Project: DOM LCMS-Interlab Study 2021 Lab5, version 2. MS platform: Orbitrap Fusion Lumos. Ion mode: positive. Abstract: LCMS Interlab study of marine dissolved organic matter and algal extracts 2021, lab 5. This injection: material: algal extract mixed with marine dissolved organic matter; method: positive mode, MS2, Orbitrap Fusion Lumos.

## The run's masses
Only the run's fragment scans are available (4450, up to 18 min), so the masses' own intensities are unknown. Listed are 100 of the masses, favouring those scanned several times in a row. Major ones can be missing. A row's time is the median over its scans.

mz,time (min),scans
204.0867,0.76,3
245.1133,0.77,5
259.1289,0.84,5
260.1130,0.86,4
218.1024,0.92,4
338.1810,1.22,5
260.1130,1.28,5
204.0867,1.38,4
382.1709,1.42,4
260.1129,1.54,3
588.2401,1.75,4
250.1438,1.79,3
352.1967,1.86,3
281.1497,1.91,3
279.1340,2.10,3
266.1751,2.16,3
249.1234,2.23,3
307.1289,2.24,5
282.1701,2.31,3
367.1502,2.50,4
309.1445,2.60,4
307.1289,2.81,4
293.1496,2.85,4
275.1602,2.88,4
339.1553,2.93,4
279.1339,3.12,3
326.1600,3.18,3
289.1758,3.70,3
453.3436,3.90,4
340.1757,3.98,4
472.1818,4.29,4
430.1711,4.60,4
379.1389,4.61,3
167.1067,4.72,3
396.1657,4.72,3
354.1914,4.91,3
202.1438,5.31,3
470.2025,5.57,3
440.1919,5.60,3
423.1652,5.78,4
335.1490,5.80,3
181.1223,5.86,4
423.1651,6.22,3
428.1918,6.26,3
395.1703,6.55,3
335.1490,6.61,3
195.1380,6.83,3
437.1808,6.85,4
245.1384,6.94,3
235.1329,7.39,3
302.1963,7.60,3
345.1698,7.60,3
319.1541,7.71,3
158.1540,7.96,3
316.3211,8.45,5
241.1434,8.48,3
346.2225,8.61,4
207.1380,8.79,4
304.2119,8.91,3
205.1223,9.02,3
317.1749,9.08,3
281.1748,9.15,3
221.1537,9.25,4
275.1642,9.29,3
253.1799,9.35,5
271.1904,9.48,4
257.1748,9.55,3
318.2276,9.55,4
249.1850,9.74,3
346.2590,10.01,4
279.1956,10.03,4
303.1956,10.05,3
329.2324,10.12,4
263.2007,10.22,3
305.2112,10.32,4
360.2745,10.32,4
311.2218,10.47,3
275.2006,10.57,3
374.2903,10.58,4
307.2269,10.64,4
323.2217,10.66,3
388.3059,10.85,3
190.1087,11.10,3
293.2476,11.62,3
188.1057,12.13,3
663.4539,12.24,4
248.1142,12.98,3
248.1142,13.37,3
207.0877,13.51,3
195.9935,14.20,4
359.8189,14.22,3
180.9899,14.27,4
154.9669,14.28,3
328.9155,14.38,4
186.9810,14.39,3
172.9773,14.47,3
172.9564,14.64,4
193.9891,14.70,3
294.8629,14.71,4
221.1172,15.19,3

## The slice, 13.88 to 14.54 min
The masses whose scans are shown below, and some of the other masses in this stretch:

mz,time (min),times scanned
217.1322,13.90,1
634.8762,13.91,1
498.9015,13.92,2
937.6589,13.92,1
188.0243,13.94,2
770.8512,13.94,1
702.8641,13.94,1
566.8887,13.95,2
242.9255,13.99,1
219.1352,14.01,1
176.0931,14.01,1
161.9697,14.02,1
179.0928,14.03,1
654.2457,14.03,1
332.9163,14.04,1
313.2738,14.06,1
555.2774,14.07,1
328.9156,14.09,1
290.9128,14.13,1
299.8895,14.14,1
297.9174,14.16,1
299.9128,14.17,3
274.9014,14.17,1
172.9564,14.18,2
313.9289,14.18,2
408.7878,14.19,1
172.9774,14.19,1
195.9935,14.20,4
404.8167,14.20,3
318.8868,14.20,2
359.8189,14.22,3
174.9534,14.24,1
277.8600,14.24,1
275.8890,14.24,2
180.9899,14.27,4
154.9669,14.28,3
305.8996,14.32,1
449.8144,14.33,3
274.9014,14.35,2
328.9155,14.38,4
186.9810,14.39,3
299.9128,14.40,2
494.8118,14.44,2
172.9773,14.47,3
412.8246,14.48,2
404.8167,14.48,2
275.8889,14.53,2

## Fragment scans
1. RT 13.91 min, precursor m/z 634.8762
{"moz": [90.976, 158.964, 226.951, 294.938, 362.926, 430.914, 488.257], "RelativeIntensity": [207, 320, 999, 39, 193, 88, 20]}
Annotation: Likely salt cluster ion.

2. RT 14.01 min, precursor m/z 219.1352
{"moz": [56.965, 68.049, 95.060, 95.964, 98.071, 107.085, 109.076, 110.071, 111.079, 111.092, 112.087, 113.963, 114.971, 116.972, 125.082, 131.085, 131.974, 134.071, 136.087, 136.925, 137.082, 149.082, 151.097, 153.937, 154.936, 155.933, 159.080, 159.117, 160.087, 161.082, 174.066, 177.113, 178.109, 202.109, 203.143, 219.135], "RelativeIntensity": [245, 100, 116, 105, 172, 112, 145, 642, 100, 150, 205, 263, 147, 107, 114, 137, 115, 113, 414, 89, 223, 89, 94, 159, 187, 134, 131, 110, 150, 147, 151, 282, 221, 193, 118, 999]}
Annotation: Composition C10H15N6+; not identified further. This scan alone may not settle the call.
Assigned peaks:
- 68.049 C4H6N+
- 95.060 C5H7N2+
- 98.071 C4H8N3+
- 109.076 C6H9N2+
- 110.071 C5H8N3+
- 111.092 C6H11N2+
- 112.087 C5H10N3+
- 125.082 C5H9N4+ (C5H6N2 lost)
- 134.071 C7H8N3+ (C3H7N3 lost)
- 136.087 C7H10N3+ (C3H5N3 lost)
- 137.082 C6H9N4+ (C4H6N2 lost)
- 149.082 C7H9N4+ (C3H6N2 lost)
- 151.097 C7H11N4+ (C3H4N2 lost)
- 160.087 C9H10N3+ (CH5N3 lost)
- 161.082 C8H9N4+ (C2H6N2 lost)
- 178.109 C8H12N5+ (C2H3N lost)
- 202.109 C10H12N5+ (NH3 lost)
- 219.135 C10H15N6+ (precursor)

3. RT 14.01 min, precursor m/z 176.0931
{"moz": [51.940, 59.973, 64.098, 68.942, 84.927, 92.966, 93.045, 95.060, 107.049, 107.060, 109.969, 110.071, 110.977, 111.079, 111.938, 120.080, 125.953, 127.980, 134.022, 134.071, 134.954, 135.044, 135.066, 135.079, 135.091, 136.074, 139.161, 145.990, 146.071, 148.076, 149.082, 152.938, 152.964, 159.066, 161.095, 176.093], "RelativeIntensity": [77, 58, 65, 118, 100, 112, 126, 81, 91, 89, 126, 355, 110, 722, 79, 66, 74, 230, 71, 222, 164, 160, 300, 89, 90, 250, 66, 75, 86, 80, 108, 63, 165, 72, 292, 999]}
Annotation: Tentative composition C8H10N5+.

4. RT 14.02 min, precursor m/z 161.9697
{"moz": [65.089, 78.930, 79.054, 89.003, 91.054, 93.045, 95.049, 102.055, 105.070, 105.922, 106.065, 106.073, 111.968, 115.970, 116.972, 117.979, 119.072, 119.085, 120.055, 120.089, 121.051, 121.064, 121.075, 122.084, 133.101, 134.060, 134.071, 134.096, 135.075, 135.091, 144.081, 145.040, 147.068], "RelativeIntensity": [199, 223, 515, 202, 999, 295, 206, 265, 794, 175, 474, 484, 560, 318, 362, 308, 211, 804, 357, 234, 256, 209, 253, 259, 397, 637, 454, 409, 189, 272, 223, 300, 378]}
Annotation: Neutral losses: CO2 to 117.979. No confident formula. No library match.

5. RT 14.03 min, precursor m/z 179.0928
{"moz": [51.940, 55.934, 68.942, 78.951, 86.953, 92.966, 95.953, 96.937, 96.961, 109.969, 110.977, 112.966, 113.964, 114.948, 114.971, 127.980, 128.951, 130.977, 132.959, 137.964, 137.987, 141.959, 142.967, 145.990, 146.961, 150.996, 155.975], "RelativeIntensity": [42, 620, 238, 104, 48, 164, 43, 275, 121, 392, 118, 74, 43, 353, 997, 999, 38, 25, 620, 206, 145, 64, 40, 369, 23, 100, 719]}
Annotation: Composition C8H11N4O+; not identified further. This scan alone may not settle the call. Much of the strong signal is not assigned to this ion.

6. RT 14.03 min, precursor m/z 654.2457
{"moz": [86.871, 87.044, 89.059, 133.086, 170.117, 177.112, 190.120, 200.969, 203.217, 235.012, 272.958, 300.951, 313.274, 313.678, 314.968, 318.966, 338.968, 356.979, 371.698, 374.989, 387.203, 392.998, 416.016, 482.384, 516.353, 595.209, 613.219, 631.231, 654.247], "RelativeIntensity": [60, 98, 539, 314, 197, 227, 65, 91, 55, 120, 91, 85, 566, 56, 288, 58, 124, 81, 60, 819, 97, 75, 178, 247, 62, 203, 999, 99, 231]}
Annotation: Low-mass fragments fit 170.117 C9H16NO2+, 133.086 C6H13O3+, 89.059 C4H9O2+, 87.044 C4H7O2+. Possible markers: 133.086 (polyethylene glycol unit), 89.059 (polyethylene glycol unit). No confident formula. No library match.

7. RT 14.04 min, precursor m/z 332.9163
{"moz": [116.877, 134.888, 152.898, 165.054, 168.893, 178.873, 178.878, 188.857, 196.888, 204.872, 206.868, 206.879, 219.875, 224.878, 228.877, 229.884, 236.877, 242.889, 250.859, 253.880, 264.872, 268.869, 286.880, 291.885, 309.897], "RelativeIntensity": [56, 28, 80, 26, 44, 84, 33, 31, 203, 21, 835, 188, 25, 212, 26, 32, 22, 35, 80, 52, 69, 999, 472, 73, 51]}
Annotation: Likely inorganic or metal-containing ion.

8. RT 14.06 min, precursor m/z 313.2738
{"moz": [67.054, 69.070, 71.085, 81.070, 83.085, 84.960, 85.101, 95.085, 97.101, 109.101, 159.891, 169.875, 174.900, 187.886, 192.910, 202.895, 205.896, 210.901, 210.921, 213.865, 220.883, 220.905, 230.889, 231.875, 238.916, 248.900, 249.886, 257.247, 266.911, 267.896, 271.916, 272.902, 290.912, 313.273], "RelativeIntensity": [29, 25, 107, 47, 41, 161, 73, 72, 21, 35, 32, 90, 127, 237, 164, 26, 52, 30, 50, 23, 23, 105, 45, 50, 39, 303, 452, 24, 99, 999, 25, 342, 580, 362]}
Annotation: Tentative composition C19H37O3+. Much of the strong signal is not assigned to this ion.

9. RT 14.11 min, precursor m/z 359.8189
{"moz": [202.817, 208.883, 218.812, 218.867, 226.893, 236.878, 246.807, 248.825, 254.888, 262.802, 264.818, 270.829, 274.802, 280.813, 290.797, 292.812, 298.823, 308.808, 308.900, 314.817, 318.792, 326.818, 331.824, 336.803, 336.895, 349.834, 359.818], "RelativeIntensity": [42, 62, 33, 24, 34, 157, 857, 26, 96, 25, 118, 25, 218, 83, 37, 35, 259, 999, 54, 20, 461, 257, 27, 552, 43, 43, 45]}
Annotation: Likely inorganic or metal-containing ion.

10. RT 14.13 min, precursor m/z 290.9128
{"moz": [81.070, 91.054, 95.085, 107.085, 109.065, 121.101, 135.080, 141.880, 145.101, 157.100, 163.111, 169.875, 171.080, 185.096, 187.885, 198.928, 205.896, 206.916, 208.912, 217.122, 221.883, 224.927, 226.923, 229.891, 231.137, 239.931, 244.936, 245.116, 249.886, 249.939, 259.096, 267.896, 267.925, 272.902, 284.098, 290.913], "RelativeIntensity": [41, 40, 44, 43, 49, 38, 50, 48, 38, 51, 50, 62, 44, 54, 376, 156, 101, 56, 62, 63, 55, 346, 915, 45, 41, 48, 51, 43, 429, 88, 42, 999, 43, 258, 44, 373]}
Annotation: Likely inorganic or metal-containing ion.

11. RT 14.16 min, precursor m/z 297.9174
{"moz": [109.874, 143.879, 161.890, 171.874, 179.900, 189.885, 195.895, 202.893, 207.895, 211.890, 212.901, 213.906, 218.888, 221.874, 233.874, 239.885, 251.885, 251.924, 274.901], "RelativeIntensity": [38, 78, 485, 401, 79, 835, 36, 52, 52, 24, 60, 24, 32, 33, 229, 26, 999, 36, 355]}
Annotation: Likely inorganic or metal-containing ion.

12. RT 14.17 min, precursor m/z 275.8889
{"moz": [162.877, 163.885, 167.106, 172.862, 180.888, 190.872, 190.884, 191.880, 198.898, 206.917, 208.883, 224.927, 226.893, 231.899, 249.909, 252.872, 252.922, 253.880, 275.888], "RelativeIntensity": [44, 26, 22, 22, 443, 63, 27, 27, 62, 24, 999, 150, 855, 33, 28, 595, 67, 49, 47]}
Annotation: Likely inorganic or metal-containing ion.

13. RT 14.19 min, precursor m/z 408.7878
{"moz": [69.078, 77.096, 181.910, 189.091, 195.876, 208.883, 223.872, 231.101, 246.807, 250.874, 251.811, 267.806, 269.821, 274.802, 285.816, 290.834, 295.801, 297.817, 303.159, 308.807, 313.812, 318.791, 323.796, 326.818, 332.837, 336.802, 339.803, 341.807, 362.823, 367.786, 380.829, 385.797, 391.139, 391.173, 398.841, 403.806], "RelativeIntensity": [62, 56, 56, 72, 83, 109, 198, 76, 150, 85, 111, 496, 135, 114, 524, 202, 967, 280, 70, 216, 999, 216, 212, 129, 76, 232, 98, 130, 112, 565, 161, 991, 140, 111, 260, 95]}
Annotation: Likely inorganic or metal-containing ion.

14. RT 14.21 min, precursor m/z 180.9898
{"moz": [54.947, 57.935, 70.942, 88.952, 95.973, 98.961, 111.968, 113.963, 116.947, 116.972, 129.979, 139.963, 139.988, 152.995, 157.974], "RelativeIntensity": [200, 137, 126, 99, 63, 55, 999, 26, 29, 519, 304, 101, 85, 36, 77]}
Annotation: Likely inorganic or metal-containing ion.

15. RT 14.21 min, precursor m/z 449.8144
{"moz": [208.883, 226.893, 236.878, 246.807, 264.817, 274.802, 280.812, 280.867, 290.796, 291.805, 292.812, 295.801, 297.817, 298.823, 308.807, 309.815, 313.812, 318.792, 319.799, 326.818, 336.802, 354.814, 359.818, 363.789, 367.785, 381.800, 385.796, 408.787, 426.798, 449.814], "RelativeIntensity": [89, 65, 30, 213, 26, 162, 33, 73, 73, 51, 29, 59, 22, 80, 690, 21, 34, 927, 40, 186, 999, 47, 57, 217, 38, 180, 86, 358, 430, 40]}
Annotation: Likely inorganic or metal-containing ion.

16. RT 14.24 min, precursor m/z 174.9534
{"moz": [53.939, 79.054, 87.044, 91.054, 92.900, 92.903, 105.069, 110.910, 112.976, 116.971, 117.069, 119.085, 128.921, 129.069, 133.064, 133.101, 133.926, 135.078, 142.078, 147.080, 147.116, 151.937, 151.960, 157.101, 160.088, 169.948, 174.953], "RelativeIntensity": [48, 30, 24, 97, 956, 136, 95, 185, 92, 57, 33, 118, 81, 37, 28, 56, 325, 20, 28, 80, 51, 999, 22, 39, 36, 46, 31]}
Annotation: Likely inorganic or metal-containing ion. This scan alone may not settle the call.

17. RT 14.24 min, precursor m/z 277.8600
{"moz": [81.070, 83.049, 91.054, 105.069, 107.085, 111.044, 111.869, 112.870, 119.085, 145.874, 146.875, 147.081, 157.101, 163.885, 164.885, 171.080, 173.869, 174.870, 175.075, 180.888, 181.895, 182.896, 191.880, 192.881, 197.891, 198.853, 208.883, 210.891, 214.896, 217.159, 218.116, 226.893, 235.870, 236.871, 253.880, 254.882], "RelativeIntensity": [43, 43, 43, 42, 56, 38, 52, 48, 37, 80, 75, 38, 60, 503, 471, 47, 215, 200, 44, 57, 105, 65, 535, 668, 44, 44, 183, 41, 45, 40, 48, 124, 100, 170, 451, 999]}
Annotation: Likely inorganic or metal-containing ion.

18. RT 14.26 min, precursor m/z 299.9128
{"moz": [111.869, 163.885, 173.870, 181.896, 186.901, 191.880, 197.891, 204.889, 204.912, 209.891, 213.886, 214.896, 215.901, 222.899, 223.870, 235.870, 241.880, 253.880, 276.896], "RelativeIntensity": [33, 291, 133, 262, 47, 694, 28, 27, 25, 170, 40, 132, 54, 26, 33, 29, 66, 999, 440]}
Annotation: Likely inorganic or metal-containing ion.

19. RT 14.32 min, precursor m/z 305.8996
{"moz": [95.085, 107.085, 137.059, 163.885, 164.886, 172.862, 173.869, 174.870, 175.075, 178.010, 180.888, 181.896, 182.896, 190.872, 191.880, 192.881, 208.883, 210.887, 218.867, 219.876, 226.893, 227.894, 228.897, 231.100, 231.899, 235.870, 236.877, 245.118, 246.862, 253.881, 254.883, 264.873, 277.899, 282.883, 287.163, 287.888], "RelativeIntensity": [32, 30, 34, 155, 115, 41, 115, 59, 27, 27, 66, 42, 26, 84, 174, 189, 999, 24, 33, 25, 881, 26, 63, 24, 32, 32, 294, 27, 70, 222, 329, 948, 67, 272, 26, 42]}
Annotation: Likely inorganic or metal-containing ion.

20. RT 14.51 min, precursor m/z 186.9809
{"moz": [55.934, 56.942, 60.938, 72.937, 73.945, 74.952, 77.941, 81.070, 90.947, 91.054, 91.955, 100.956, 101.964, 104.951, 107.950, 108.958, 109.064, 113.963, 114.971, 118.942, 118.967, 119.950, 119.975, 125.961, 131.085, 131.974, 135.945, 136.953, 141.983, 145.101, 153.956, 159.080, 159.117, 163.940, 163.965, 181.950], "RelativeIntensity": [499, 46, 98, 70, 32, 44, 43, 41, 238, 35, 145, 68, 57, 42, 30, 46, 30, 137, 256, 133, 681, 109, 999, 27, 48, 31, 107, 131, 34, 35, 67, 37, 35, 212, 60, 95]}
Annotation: Likely inorganic or metal-containing ion.

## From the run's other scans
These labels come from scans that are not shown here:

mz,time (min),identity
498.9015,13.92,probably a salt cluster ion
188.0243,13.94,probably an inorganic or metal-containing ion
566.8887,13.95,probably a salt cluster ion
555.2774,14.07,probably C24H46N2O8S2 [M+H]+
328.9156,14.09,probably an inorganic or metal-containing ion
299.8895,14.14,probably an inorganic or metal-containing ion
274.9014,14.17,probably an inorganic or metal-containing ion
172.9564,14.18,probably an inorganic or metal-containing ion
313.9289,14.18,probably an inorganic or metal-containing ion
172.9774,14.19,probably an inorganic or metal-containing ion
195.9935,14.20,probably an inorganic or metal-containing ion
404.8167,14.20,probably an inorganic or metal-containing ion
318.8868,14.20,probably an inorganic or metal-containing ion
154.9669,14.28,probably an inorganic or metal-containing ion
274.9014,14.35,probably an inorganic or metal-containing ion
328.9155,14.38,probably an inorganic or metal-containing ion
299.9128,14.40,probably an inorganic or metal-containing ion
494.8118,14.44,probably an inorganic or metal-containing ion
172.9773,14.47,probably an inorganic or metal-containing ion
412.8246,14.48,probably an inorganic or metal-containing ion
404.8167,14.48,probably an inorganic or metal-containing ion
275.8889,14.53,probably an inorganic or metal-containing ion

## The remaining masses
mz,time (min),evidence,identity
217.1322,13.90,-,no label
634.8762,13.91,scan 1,probably a salt cluster ion
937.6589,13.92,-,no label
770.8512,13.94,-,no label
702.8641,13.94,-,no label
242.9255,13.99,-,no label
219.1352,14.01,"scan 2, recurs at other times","probably C10H15N6+ (perhaps background, or a peak's tail)"
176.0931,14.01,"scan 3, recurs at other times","tentatively C8H10N5+ (perhaps background, or a peak's tail)"
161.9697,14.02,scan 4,no label
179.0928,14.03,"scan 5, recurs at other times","probably C8H11N4O+ (the spectrum may be mixed) (perhaps background, or a peak's tail)"
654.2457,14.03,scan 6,no label
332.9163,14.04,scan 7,probably an inorganic or metal-containing ion
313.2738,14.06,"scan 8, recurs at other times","tentatively C19H37O3+ (the spectrum may be mixed) (perhaps background, or a peak's tail)"
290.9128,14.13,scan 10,probably an inorganic or metal-containing ion
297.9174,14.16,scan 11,probably an inorganic or metal-containing ion
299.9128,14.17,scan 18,probably an inorganic or metal-containing ion
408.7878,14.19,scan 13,probably an inorganic or metal-containing ion
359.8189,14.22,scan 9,probably an inorganic or metal-containing ion
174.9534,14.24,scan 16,probably an inorganic or metal-containing ion
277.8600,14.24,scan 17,probably an inorganic or metal-containing ion
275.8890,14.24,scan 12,probably an inorganic or metal-containing ion
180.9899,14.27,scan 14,probably an inorganic or metal-containing ion
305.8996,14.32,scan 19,probably an inorganic or metal-containing ion
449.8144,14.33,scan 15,probably an inorganic or metal-containing ion
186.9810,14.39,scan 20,probably an inorganic or metal-containing ion